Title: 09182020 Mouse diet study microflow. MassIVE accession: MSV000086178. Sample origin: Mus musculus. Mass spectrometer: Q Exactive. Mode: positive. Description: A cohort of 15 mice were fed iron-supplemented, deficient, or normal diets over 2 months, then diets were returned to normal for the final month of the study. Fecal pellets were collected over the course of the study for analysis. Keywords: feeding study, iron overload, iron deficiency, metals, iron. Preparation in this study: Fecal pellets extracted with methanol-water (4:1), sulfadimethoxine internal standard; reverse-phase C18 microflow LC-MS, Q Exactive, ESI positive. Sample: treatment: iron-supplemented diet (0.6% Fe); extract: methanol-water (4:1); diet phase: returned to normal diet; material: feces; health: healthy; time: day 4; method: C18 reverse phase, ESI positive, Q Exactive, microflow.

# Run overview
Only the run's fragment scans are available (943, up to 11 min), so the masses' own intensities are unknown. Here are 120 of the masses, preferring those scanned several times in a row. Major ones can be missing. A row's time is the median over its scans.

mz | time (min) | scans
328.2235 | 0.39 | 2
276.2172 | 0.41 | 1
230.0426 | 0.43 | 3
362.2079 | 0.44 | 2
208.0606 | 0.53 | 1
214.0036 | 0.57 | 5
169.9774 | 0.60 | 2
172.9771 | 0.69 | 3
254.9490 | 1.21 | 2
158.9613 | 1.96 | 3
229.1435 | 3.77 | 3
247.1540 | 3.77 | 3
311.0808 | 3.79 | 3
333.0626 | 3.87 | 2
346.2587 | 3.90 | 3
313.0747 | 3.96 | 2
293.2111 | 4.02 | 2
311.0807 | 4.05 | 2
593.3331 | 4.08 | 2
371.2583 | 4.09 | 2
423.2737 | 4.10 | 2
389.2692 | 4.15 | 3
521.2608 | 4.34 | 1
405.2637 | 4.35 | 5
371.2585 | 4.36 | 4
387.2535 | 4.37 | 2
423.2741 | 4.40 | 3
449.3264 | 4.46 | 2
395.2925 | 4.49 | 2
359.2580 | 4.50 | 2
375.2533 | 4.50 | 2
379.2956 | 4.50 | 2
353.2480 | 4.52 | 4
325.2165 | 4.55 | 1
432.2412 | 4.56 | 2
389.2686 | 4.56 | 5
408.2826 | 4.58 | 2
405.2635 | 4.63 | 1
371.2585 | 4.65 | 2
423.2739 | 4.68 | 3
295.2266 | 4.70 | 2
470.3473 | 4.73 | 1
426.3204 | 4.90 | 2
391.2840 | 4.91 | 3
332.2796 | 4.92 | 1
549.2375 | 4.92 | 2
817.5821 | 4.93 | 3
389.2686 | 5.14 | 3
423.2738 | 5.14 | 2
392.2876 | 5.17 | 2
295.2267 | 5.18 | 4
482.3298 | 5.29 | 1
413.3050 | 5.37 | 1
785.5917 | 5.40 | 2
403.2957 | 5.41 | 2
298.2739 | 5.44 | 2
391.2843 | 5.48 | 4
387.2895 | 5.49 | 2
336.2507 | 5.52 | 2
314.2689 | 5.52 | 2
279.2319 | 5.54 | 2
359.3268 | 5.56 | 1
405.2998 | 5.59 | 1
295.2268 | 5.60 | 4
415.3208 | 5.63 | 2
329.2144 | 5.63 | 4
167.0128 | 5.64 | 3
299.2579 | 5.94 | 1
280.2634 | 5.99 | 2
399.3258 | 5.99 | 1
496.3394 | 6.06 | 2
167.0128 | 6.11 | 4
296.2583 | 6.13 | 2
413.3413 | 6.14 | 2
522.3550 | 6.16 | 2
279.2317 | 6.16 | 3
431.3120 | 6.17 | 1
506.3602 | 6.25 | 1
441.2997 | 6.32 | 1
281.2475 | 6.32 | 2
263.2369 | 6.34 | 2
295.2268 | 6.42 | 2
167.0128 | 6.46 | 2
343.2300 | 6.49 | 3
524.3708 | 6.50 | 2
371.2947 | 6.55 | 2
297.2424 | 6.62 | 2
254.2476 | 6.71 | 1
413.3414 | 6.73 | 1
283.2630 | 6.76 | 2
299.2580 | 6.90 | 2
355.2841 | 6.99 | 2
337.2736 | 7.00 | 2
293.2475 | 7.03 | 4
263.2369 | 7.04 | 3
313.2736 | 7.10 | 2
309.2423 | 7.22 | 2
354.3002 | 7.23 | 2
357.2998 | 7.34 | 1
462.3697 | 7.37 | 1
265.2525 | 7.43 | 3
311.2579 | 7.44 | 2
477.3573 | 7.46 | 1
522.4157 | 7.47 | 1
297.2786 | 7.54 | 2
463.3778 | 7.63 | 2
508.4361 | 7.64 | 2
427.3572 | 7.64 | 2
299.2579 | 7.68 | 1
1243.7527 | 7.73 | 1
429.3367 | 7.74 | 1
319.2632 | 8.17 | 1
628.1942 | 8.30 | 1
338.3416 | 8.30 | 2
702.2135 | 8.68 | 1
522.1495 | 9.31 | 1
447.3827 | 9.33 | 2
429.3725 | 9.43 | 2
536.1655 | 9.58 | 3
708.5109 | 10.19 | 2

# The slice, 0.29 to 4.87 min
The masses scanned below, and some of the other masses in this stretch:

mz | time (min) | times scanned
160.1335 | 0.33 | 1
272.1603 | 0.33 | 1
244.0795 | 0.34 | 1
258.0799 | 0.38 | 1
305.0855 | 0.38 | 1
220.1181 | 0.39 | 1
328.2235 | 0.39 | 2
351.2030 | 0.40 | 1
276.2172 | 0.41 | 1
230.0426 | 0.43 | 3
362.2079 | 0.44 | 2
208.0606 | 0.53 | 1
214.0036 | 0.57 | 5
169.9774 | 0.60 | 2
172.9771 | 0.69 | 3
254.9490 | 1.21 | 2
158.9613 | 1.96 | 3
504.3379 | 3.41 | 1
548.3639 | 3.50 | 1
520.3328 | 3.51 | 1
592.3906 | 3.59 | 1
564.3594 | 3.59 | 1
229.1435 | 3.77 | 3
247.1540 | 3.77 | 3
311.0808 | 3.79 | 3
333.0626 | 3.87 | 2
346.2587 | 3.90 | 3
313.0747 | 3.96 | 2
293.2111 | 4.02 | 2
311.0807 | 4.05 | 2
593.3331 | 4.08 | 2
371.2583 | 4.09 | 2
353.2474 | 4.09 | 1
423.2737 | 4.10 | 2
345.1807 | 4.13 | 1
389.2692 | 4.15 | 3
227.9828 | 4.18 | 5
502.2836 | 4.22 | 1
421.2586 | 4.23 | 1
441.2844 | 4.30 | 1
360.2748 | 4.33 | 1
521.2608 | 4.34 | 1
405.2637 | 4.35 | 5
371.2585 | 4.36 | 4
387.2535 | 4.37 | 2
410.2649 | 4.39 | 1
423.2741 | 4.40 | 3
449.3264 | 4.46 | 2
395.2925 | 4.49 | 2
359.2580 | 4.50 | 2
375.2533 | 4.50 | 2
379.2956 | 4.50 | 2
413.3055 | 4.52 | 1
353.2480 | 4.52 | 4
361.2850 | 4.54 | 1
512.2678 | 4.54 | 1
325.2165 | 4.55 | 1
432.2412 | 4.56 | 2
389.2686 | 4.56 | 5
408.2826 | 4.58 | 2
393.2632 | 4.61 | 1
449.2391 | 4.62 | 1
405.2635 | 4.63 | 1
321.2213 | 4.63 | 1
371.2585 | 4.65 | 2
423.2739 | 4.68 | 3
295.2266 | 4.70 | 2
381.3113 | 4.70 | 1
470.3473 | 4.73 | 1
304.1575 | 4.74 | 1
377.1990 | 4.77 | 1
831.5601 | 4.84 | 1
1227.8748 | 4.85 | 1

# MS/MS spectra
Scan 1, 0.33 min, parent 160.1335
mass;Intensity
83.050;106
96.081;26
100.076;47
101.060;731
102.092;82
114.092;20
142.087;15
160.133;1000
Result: Ion formula C8H18NO2+; adduct and structure open.
Chance of each structure for C8H18NO2 [M]+:
- (2-hydroxy-4-oxopentyl)-trimethylazanium, CC(=O)CC(O)C[N+](C)(C)C (0.46)
- not listed (0.54)
Peak formulas, by exact mass:
- 83.050: C5H7O+
- 100.076: C5H10NO+ loss of C3H8O
- 101.060: C5H9O2+ loss of C3H9N
- 102.092: C5H12NO+ loss of C3H6O
- 160.133: C8H18NO2+ precursor

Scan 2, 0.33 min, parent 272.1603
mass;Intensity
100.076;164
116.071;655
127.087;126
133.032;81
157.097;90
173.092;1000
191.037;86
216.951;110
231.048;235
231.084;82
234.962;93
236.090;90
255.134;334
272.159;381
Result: Likely formula C12H21N3O4 ([M+H]+, ion C12H22N3O4+). Likely class: Carboxylic acids and derivatives.
Peak formulas, by exact mass:
- 100.076: C5H10NO+ loss of C7H12N2O3
- 116.071: C5H10NO2+ loss of C7H12N2O2
- 127.087: C6H11N2O+ loss of C6H11NO3
- 157.097: C7H13N2O2+ loss of C5H9NO2
- 173.092: C7H13N2O3+ loss of C5H9NO
- 255.134: C12H19N2O4+ loss of NH3
- 272.159: C12H22N3O4+ precursor

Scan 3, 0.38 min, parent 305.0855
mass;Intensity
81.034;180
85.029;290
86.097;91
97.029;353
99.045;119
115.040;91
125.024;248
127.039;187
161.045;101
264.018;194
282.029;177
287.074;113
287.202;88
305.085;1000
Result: Mass differences fit C6H12O6 to 125.024. Low-mass fragments fit 161.045 C6H9O5+, 127.039 C6H7O3+, 125.024 C6H5O3+, 115.040 C5H7O3+, 99.045 C5H7O2+, 97.029 C5H5O2+, 86.097 C5H12N+, 85.029 C4H5O2+, 81.034 C5H5O+. Often a marker: 86.097 (leucine or isoleucine immonium); isomers are possible. Formula candidates: C11H14N4NaO5+, score 0.13. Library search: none.

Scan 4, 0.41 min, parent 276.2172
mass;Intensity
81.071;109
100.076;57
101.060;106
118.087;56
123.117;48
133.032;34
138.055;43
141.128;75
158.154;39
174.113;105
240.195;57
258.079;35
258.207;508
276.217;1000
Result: Likely formula C14H29NO4 ([M+H]+, ion C14H30NO4+).
Peak formulas, by exact mass:
- 81.071: C6H9+
- 100.076: C5H10NO+ loss of C9H20O3
- 101.060: C5H9O2+ loss of C9H21NO2
- 118.087: C5H12NO2+ loss of C9H18O2
- 123.117: C9H15+
- 141.128: C9H17O+ loss of C5H13NO3
- 158.154: C9H20NO+ loss of C5H10O3
- 174.113: C8H16NO3+ loss of C6H14O
- 258.207: C14H28NO3+ loss of H2O
- 276.217: C14H30NO4+ precursor

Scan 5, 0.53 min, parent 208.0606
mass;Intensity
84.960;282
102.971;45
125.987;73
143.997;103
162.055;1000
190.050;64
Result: Likely formula C10H9NO4 ([M+H]+, ion C10H10NO4+). Likely class: Indoles and derivatives.
Chance of each structure for C10H9NO4 [M+H]+:
- 2-(6-hydroxy-2-oxo-1,3-dihydroindol-3-yl)acetic acid, O=C(O)CC1C(=O)Nc2cc(O)ccc21 (0.09)
- 2-(7-hydroxy-2-oxo-1,3-dihydroindol-3-yl)acetic acid, O=C(O)CC1C(=O)Nc2c(O)cccc21 (0.06)
- 2-(5-hydroxy-2-oxo-1,3-dihydroindol-3-yl)acetic acid, O=C(O)CC1C(=O)Nc2ccc(O)cc21 (in silico) (0.04)
- 2-(5,6-dihydroxy-1H-indol-3-yl)acetic acid, O=C(O)Cc1c[nH]c2cc(O)c(O)cc12 (0.03)
- not listed (0.78)
Peak formulas, by exact mass:
- 162.055: C9H8NO2+ loss of CH2O2
- 190.050: C10H8NO3+ loss of H2O

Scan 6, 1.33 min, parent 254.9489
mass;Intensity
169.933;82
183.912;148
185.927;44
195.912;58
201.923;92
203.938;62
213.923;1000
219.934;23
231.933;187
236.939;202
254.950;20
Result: Reads as inorganic or metal-containing ion.

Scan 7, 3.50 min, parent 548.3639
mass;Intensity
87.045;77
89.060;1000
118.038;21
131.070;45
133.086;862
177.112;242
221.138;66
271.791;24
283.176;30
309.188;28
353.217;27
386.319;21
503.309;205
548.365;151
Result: Likely formula C24H50O12 ([M+NH4]+, ion C24H54NO12+). Likely class: Organooxygen compounds.
Chance of each structure for C24H50O12 [M+NH4]+:
- CCOCCOCCOCCOCCOCCOCCOCCOCCOCCOCCOCCO (in silico) (0.13)
- not listed (0.87)
Peak formulas, by exact mass:
- 87.045: C4H7O2+
- 89.060: C4H9O2+
- 131.070: C6H11O3+
- 177.112: C8H17O4+
- 221.138: C10H21O5+
- 503.309: C22H47O12+ loss of C2H7N
- 548.365: C24H54NO12+ precursor

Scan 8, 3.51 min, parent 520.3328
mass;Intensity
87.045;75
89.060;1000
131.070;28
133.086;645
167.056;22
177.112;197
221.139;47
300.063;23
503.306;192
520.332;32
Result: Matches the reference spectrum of undecaethylene glycol. Formula C22H46O12, ion [M+NH4]+, structure OCCOCCOCCOCCOCCOCCOCCOCCOCCOCCOCCO. (Organooxygen compounds).
Peak formulas, by exact mass:
- 87.045: C4H7O2+
- 89.060: C4H9O2+ from *CCOCCO
- 131.070: C6H11O3+
- 177.112: C8H17O4+ from *CCOCCOCCOCCO
- 221.139: C10H21O5+ from *CCOCCOCCOCCOCCO
- 503.306: C22H47O12+ loss of NH3
- 520.332: C22H50NO12+ precursor

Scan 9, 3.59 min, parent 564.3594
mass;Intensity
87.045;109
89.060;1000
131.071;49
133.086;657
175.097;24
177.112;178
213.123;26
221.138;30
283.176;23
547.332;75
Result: Level 2: dodecaethylene glycol | C24H50O13 | [M+NH4]+ | OCCOCCOCCOCCOCCOCCOCCOCCOCCOCCOCCOCCO. Class: Organooxygen compounds.
Peak formulas, by exact mass:
- 87.045: C4H7O2+
- 89.060: C4H9O2+ from *CCOCCO
- 131.071: C6H11O3+
- 175.097: C8H15O4+
- 177.112: C8H17O4+ from *CCOCCOCCOCCO
- 221.138: C10H21O5+ from *CCOCCOCCOCCOCCO
- 547.332: C24H51O13+ loss of NH3

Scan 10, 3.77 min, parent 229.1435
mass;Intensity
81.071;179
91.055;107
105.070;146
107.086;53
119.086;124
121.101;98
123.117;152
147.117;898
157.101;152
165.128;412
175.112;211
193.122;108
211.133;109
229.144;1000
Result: Tentative: FA 12:2;O2 (C12H20O4, [M+H]+). (fatty acid).
Peak formulas, by exact mass:
- 81.071: C6H9+ loss of C6H12O4
- 91.055: C7H7+
- 105.070: C8H9+
- 107.086: C8H11+ loss of C4H10O4
- 119.086: C9H11+
- 123.117: C9H15+ loss of C3H6O4
- 157.101: C12H13+
- 165.128: C11H17O+ loss of CH2O2 + H2O
- 175.112: C12H15O+ loss of 3 H2O
- 193.122: C12H17O2+ loss of 2 H2O
- 229.144: C12H21O4+ precursor

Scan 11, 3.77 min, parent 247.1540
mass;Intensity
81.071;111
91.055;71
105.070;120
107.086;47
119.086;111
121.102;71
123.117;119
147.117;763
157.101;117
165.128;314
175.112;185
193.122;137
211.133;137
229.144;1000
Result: Likely formula C12H22O5 ([M+H]+, ion C12H23O5+).
Chance of each structure for C12H22O5 [M+H]+:
- 3-hydroxydodecanedioic acid, O=C(O)CCCCCCCCC(O)CC(=O)O (0.43)
- 6-hydroxydodecanedioic acid, O=C(O)CCCCCC(O)CCCCC(=O)O (0.08)
- 5-hydroxydodecanedioic acid, O=C(O)CCCCCCC(O)CCCC(=O)O (0.05)
- not listed (0.44)
Peak formulas, by exact mass:
- 81.071: C6H9+ loss of C6H14O5
- 91.055: C7H7+
- 105.070: C8H9+
- 107.086: C8H11+
- 119.086: C9H11+
- 123.117: C9H15+ loss of C3H8O5
- 157.101: C12H13+
- 165.128: C11H17O+
- 175.112: C12H15O+
- 193.122: C12H17O2+ loss of 3 H2O
- 211.133: C12H19O3+ loss of 2 H2O
- 229.144: C12H21O4+ loss of H2O

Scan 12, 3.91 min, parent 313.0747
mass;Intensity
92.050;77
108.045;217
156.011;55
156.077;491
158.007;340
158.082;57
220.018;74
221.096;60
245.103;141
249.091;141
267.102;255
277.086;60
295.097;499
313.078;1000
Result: Low-mass fragments fit 156.077 C6H10N3O2+, 108.045 C6H6NO+, 92.050 C6H6N+. Formula: undetermined. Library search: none.

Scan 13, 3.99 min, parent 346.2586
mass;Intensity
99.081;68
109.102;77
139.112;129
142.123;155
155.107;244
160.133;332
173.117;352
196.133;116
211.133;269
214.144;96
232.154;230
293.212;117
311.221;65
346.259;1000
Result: Likely formula C18H35NO5 ([M+H]+, ion C18H36NO5+).
Peak formulas, by exact mass:
- 99.081: C6H11O+
- 109.102: C8H13+
- 139.112: C9H15O+
- 142.123: C8H16NO+
- 155.107: C9H15O2+ loss of C9H21NO3
- 160.133: C8H18NO2+ loss of C10H18O3
- 173.117: C9H17O3+ loss of C9H19NO2
- 214.144: C11H20NO3+ loss of C7H16O2
- 232.154: C11H22NO4+ loss of C7H14O
- 293.212: C18H29O3+ loss of 2 H2O + NH3
- 346.259: C18H36NO5+ precursor

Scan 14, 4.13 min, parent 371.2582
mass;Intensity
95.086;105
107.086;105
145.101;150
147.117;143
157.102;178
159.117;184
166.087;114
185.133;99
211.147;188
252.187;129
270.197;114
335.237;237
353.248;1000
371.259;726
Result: Ion formula C24H35O3+; adduct and structure open. Likely class: Steroids and steroid derivatives.
Peak formulas, by exact mass:
- 95.086: C7H11+
- 107.086: C8H11+
- 145.101: C11H13+
- 157.102: C12H13+
- 159.117: C12H15+
- 185.133: C14H17+ loss of C10H18O3
- 252.187: C19H24+•
- 335.237: C24H31O+ loss of 2 H2O
- 353.248: C24H33O2+ loss of H2O
- 371.259: C24H35O3+ precursor

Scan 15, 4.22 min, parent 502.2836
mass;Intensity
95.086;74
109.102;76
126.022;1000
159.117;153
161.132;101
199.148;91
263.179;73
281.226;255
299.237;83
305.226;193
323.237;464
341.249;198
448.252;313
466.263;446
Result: Likely formula C25H43NO7S ([M+H]+, ion C25H44NO7S+). Likely class: Steroids and steroid derivatives.
Chance of each structure for C25H43NO7S [M+H]+:
- CC(CC(=O)NCCS(=O)(=O)O)C1CCC2C3C(O)C(O)C4CC(O)CCC4(C)C3CCC12C (in silico) (0.13)
- CC(CC(=O)NCCS(=O)(=O)O)C1CCC2C3C(O)CC4CC(O)CCC4(C)C3CC(O)C12C (0.06)
- CC12CCC(O)CC1CC(O)C1C2CCC2(C)C(C(CO)CC(=O)NCCS(=O)(=O)O)CCC12 (in silico) (0.03)
- not listed (0.78)
Peak formulas, by exact mass:
- 95.086: C7H11+
- 109.102: C8H13+
- 126.022: C2H8NO3S+
- 159.117: C12H15+
- 161.132: C12H17+
- 199.148: C15H19+
- 299.237: C21H31O+
- 305.226: C23H29+
- 323.237: C23H31O+
- 341.249: C23H33O2+
- 448.252: C25H38NO4S+ loss of 3 H2O
- 466.263: C25H40NO5S+ loss of 2 H2O

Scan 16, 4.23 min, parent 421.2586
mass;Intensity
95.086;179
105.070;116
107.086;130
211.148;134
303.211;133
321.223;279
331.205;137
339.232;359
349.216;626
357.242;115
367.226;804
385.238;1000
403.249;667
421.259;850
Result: Ion formula C24H37O6+; adduct and structure open. Likely class: Steroids and steroid derivatives.
Peak formulas, by exact mass:
- 95.086: C7H11+
- 105.070: C8H9+
- 107.086: C8H11+
- 211.148: C16H19+
- 303.211: C23H27+
- 321.223: C23H29O+
- 339.232: C23H31O2+
- 357.242: C23H33O3+ loss of CH2O2 + H2O
- 385.238: C24H33O4+ loss of 2 H2O
- 403.249: C24H35O5+ loss of H2O
- 421.259: C24H37O6+ precursor

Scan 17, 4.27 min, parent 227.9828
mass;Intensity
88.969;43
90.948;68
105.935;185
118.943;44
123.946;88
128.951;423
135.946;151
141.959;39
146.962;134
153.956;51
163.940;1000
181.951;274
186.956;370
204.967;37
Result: Reads as inorganic or metal-containing ion.

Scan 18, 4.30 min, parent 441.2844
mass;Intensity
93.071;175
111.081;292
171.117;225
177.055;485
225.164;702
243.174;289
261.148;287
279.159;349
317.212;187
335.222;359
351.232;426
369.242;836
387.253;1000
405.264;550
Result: Tentative composition C24H41O7+. Likely class: Steroids and steroid derivatives.
Peak formulas, by exact mass:
- 93.071: C7H9+
- 111.081: C7H11O+
- 171.117: C13H15+
- 177.055: C10H9O3+
- 225.164: C17H21+
- 279.159: C16H23O4+ loss of C8H18O3
- 335.222: C20H31O4+ loss of C4H10O3
- 351.232: C24H31O2+
- 369.242: C24H33O3+
- 387.253: C24H35O4+ loss of 3 H2O
- 405.264: C24H37O5+ loss of 2 H2O

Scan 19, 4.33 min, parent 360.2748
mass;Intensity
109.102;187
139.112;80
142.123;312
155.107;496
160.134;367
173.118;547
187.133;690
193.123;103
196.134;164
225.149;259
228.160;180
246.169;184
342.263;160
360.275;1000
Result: Likely formula C19H37NO5 ([M+H]+, ion C19H38NO5+). Likely class: Fatty Acyls.
Peak formulas, by exact mass:
- 109.102: C8H13+
- 139.112: C9H15O+
- 142.123: C8H16NO+
- 155.107: C9H15O2+
- 160.134: C8H18NO2+
- 173.118: C9H17O3+ loss of C10H21NO2
- 187.133: C10H19O3+ loss of C9H19NO2
- 193.123: C12H17O2+
- 196.134: C11H18NO2+
- 228.160: C12H22NO3+ loss of C7H16O2
- 360.275: C19H38NO5+ precursor

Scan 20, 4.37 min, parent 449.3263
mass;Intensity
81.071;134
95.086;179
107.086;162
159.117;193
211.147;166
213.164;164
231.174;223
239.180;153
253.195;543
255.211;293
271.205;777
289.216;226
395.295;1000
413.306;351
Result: Ion formula C27H45O5+; adduct and structure open. Likely class: Steroids and steroid derivatives.
Chance of each structure:
- CC(CCC(O)C(C)C1C(O)CC2C3C(O)CC4CC(O)CCC4(C)C3CCC21C)C(=O)O as [M+H-H2O]+ (0.17)
- CC(CCC(O)C(C)C1CCC2C3C(O)CC4CC(O)CCC4(C)C3CC(O)C12C)C(=O)O as [M+H-H2O]+ (0.09)
- CC1CCC(C(C)C2CCC3C4C(O)CC5CC(O)CCC5(C)C4CC(O)C23C)OC1=O as [M+H]+ (0.03)
- CC(CCC(O)C(C)C(=O)O)C1C(O)CC2C3C(O)CC4CC(O)CCC4(C)C3CCC21C as [M+H-H2O]+ (0.03)
- not listed (0.68)
Peak formulas, by exact mass:
- 81.071: C6H9+
- 95.086: C7H11+
- 107.086: C8H11+
- 159.117: C12H15+
- 213.164: C16H21+
- 231.174: C16H23O+
- 239.180: C18H23+
- 255.211: C19H27+ loss of C8H18O5
- 271.205: C19H27O+ loss of C8H18O4
- 289.216: C19H29O2+ loss of C8H16O3
- 395.295: C27H39O2+ loss of 3 H2O
- 413.306: C27H41O3+ loss of 2 H2O

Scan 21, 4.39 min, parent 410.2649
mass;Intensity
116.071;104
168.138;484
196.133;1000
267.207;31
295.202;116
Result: Likely formula C21H35N3O5 ([M+H]+, ion C21H36N3O5+). Likely class: Carboxylic acids and derivatives.
Peak formulas, by exact mass:
- 116.071: C5H10NO2+
- 168.138: C10H18NO+
- 196.133: C11H18NO2+
- 295.202: C16H27N2O3+ loss of C5H9NO2

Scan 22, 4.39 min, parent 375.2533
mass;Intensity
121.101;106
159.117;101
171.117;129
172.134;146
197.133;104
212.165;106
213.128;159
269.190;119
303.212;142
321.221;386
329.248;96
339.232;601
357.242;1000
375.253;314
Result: Ion formula C23H35O4+; adduct and structure open. Likely class: Steroids and steroid derivatives.
Chance of each structure:
- CC(CC(=O)O)C1CCC2C3C(=O)CC4CC(=O)CCC4(C)C3CCC12C as [M+H]+ (0.16)
- CC(CC(=O)O)C1CCC2C3C(=O)CC4CC(O)CCC4(C)C3CC(O)C12C as [M+H-H2O]+ (0.06)
- not listed (0.78)
Peak formulas, by exact mass:
- 159.117: C12H15+
- 171.117: C13H15+
- 197.133: C15H17+ loss of C8H18O4
- 213.128: C15H17O+ loss of C8H18O3
- 269.190: C19H25O+ loss of C4H10O3
- 303.212: C23H27+
- 321.221: C23H29O+ loss of 3 H2O
- 329.248: C22H33O2+ loss of CH2O2
- 339.232: C23H31O2+ loss of 2 H2O
- 357.242: C23H33O3+ loss of H2O
- 375.253: C23H35O4+ precursor

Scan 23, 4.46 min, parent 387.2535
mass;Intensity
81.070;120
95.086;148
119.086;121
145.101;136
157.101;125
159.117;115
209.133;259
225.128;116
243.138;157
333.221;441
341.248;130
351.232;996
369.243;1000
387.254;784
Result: Ion formula C24H35O4+; adduct and structure open. Likely class: Steroids and steroid derivatives.
Peak formulas, by exact mass:
- 81.070: C6H9+
- 95.086: C7H11+
- 119.086: C9H11+
- 145.101: C11H13+
- 157.101: C12H13+
- 159.117: C12H15+
- 209.133: C16H17+ loss of C8H18O4
- 225.128: C16H17O+ loss of C8H18O3
- 243.138: C16H19O2+ loss of C8H16O2
- 333.221: C24H29O+ loss of 3 H2O
- 341.248: C23H33O2+ loss of CH2O2
- 351.232: C24H31O2+ loss of 2 H2O
- 369.243: C24H33O3+ loss of H2O
- 387.254: C24H35O4+ precursor

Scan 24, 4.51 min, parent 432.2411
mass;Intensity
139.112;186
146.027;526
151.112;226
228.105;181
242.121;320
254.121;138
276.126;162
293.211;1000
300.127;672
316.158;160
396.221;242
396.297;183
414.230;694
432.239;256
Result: Likely formula C21H37NO6S ([M+H]+, ion C21H38NO6S+).
Peak formulas, by exact mass:
- 139.112: C9H15O+
- 146.027: C5H8NO2S+
- 151.112: C10H15O+
- 228.105: C11H18NO2S+
- 242.121: C12H20NO2S+ loss of C9H18O4
- 254.121: C13H20NO2S+ loss of C8H18O4
- 293.211: C18H29O3+ loss of C3H9NO3S
- 300.127: C14H22NO4S+ loss of C7H16O2
- 316.158: C15H26NO4S+ loss of C6H12O2
- 396.221: C21H34NO4S+ loss of 2 H2O
- 432.239: C21H38NO6S+ precursor

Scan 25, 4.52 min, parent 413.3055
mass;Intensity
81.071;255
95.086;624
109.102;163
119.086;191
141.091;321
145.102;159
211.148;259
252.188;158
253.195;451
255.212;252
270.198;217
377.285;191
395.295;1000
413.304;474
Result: Ion formula C27H41O3+; adduct and structure open. Likely class: Steroids and steroid derivatives. May be an in-source fragment.
Peak formulas, by exact mass:
- 81.071: C6H9+
- 95.086: C7H11+
- 109.102: C8H13+
- 119.086: C9H11+
- 141.091: C8H13O2+
- 145.102: C11H13+
- 211.148: C16H19+
- 252.188: C19H24+•
- 253.195: C19H25+ loss of C8H16O3
- 255.212: C19H27+ loss of C8H14O3
- 270.198: C19H26O+•
- 377.285: C27H37O+ loss of 2 H2O
- 395.295: C27H39O2+ loss of H2O
- 413.304: C27H41O3+ precursor

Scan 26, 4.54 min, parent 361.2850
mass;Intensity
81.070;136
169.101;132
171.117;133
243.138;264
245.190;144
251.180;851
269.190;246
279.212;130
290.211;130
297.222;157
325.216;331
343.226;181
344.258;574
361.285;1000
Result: Tentative composition C22H37N2O2+.
Peak formulas, by exact mass:
- 81.070: C6H9+
- 169.101: C13H13+
- 171.117: C13H15+ loss of C9H22N2O2
- 245.190: C17H25O+ loss of C5H12N2O
- 251.180: C19H23+
- 279.212: C21H27+
- 290.211: C18H28NO2+ loss of C4H9N
- 297.222: C21H29O+
- 344.258: C22H34NO2+ loss of NH3
- 361.285: C22H37N2O2+ precursor

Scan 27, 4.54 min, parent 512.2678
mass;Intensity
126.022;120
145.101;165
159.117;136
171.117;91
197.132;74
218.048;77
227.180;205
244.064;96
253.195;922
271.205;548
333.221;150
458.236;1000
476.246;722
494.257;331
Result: Tentative composition C26H42NO7S+. Likely class: Steroids and steroid derivatives.
Peak formulas, by exact mass:
- 126.022: C2H8NO3S+
- 145.101: C11H13+
- 159.117: C12H15+
- 171.117: C13H15+
- 197.132: C15H17+
- 218.048: C8H12NO4S+
- 227.180: C17H23+
- 244.064: C10H14NO4S+
- 253.195: C19H25+
- 271.205: C19H27O+
- 458.236: C26H36NO4S+ loss of 3 H2O
- 494.257: C26H40NO6S+ loss of H2O

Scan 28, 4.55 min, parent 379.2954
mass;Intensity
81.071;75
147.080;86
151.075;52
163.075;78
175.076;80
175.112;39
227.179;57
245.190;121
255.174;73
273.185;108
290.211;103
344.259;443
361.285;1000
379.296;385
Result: Likely formula C22H38N2O3 ([M+H]+, ion C22H39N2O3+).
Peak formulas, by exact mass:
- 81.071: C6H9+
- 147.080: C10H11O+
- 151.075: C9H11O2+
- 163.075: C10H11O2+
- 175.076: C11H11O2+
- 245.190: C17H25O+ loss of C5H14N2O2
- 290.211: C18H28NO2+ loss of C4H11NO
- 344.259: C22H34NO2+ loss of H2O + NH3
- 361.285: C22H37N2O2+ loss of H2O
- 379.296: C22H39N2O3+ precursor

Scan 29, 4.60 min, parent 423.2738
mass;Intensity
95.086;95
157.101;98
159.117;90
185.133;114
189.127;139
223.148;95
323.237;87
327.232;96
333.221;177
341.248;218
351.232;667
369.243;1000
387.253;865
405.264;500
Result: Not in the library, but it fragments like 3a-7,12-diketo-cholanic-acid (CC(CCC(=O)O)C1CCC2C3C(=O)CC4CC(O)CCC4(C)C3CC(=O)C12C) offset by +18.0106 = +H2O. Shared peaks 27, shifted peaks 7. Ion formula C24H39O6+. Suggests water added: a hydrated form, or a less dehydrated ion of the same compound. The link is tentative.
Peak formulas, by exact mass:
- 95.086: C7H11+
- 157.101: C12H13+
- 159.117: C12H15+
- 185.133: C14H17+
- 189.127: C13H17O+
- 223.148: C17H19+
- 323.237: C23H31O+
- 333.221: C24H29O+
- 341.248: C23H33O2+
- 351.232: C24H31O2+
- 369.243: C24H33O3+ loss of 3 H2O
- 387.253: C24H35O4+ loss of 2 H2O
- 405.264: C24H37O5+ loss of H2O

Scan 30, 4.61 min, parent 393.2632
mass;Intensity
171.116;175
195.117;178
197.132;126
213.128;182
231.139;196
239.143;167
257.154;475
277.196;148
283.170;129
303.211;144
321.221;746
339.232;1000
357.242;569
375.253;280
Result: Likely formula C23H36O5 ([M+H]+, ion C23H37O5+). Likely class: Steroids and steroid derivatives.
Chance of each structure for C23H36O5 [M+H]+:
- CC(CC(=O)O)C1CCC2C3C(=O)CC4CC(O)CCC4(C)C3CC(O)C12C (0.48)
- CC(CCC(=O)O)C1CCC2C3C(O)CC4CC(O)CCC4(C)C3CC3OC312 (0.06)
- 20,22-dihydrodigoxigenin, CC12CCC(O)CC1CCC1C2CC(O)C2(C)C(C3COC(=O)C3)CCC12O (0.04)
- CC(CCC(=O)O)C1CCC2C3CCC4CC(O)CCC4(C)C3C(=O)C(O)C12 (0.03)
- not listed (0.39)
Peak formulas, by exact mass:
- 171.116: C13H15+
- 195.117: C15H15+
- 197.132: C15H17+
- 213.128: C15H17O+
- 231.139: C15H19O2+ loss of C8H18O3
- 277.196: C21H25+
- 303.211: C23H27+
- 321.221: C23H29O+
- 339.232: C23H31O2+ loss of 3 H2O
- 357.242: C23H33O3+ loss of 2 H2O
- 375.253: C23H35O4+ loss of H2O

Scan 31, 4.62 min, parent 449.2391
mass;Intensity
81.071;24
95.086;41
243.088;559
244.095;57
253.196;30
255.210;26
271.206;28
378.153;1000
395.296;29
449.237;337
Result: Formula candidates: C22H33N4O6+, score 0.72. If right, neutral C22H32N4O6, [M+H]+. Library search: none.

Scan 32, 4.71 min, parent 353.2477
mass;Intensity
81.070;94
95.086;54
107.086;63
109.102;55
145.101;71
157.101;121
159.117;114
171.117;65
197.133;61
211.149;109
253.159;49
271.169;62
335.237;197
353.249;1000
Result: Mass differences fit H2O to 335.237. Low-mass fragments fit 171.117 C13H15+, 159.117 C12H15+, 157.101 C12H13+, 145.101 C11H13+, 107.086 C8H11+, 81.070 C6H9+. Formula: undetermined. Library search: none.

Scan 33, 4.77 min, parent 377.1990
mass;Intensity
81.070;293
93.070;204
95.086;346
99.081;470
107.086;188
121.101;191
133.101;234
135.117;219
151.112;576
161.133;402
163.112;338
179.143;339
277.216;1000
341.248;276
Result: Low-mass fragments fit 163.112 C11H15O+, 161.133 C12H17+, 151.112 C10H15O+, 107.086 C8H11+, 99.081 C6H11O+, 95.086 C7H11+, 93.070 C7H9+, 81.070 C6H9+. Formula candidates: C21H30ClN2O2+, score 0.48; C20H30N2O3P+, score 0.15. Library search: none.

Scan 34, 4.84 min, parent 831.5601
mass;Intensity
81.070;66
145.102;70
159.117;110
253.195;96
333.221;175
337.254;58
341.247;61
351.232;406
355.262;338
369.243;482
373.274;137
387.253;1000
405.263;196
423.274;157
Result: Low-mass fragments fit 159.117 C12H15+, 145.102 C11H13+, 81.070 C6H9+. Formula: undetermined. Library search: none.

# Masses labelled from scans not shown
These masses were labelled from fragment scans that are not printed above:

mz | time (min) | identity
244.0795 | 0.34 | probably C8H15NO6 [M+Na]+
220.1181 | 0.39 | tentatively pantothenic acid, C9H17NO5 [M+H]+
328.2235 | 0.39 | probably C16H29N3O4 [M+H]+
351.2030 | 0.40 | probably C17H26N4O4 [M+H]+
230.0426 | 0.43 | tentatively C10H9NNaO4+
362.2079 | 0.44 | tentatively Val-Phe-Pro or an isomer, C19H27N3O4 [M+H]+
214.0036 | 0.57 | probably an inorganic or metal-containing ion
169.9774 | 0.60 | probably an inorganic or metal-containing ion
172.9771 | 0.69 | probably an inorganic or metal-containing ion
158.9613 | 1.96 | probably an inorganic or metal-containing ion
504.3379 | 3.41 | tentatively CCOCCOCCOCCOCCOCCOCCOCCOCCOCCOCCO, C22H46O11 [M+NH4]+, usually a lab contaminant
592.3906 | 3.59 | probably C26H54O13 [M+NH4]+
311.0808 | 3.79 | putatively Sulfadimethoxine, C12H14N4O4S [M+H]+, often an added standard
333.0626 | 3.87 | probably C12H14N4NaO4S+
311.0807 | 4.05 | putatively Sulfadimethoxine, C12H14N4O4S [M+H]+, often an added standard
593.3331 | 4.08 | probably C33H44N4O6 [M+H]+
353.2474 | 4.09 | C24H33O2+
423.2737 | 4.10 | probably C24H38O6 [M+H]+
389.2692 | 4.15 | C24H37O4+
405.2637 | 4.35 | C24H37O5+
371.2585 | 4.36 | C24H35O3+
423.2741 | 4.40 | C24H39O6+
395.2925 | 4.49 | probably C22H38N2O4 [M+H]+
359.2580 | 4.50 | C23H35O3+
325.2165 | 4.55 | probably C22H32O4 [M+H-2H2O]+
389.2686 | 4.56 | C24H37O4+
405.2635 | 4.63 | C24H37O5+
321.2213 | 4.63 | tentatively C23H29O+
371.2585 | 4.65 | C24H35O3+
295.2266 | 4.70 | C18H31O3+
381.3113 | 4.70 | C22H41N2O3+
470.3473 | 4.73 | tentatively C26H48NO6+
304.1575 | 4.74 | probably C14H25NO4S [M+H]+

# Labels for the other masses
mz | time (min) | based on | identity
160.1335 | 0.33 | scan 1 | C8H18NO2+
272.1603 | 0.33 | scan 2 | probably C12H21N3O4 [M+H]+
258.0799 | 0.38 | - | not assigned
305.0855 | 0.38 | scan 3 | not assigned
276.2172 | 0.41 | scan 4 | probably C14H29NO4 [M+H]+
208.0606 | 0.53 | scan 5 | probably C10H9NO4 [M+H]+
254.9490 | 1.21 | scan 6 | probably an inorganic or metal-containing ion
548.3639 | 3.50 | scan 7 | probably C24H50O12 [M+NH4]+
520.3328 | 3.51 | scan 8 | putatively undecaethylene glycol, C22H46O12 [M+NH4]+, usually a lab contaminant
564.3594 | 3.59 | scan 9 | putatively dodecaethylene glycol, C24H50O13 [M+NH4]+, usually a lab contaminant
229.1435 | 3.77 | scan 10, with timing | tentatively FA 12:2;O2 or an isomer, C12H20O4 [M+H]+, though it may just be [M+H-H2O]+ of the molecule that gives 247.1540 (C12H22O5)
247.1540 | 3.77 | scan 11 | probably C12H22O5 [M+H]+
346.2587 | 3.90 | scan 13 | probably C18H35NO5 [M+H]+
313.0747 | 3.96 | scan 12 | not assigned
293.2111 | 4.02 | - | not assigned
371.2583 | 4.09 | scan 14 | C24H35O3+
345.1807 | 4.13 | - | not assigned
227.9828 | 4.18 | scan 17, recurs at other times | probably an inorganic or metal-containing ion (perhaps background, or a peak's tail)
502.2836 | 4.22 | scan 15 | probably C25H43NO7S [M+H]+
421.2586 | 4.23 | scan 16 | C24H37O6+
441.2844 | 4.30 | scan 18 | tentatively C24H41O7+
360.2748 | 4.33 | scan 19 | probably C19H37NO5 [M+H]+
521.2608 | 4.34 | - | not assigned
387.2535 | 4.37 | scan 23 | C24H35O4+
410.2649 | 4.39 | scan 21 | probably C21H35N3O5 [M+H]+
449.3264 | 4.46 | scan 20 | C27H45O5+
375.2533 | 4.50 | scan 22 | C23H35O4+
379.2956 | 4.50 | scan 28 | probably C22H38N2O3 [M+H]+
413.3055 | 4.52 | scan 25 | C27H41O3+
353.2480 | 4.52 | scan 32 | not assigned
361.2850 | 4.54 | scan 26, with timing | probably [M+H-H2O]+ of the molecule that gives 379.2956 (C22H38N2O3)
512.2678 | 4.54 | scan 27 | tentatively C26H42NO7S+
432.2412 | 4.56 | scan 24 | probably C21H37NO6S [M+H]+
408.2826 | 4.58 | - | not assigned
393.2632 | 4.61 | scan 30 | probably C23H36O5 [M+H]+
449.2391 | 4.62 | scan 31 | not assigned
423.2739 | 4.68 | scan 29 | C24H39O6+
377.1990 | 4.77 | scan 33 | not assigned
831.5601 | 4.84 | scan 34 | not assigned
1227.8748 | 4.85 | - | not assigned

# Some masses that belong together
- At 4.50 min, 2 masses probably come from one molecule, C22H38N2O3: 379.2956 [M+H]+ and 361.2850 [M+H-H2O]+.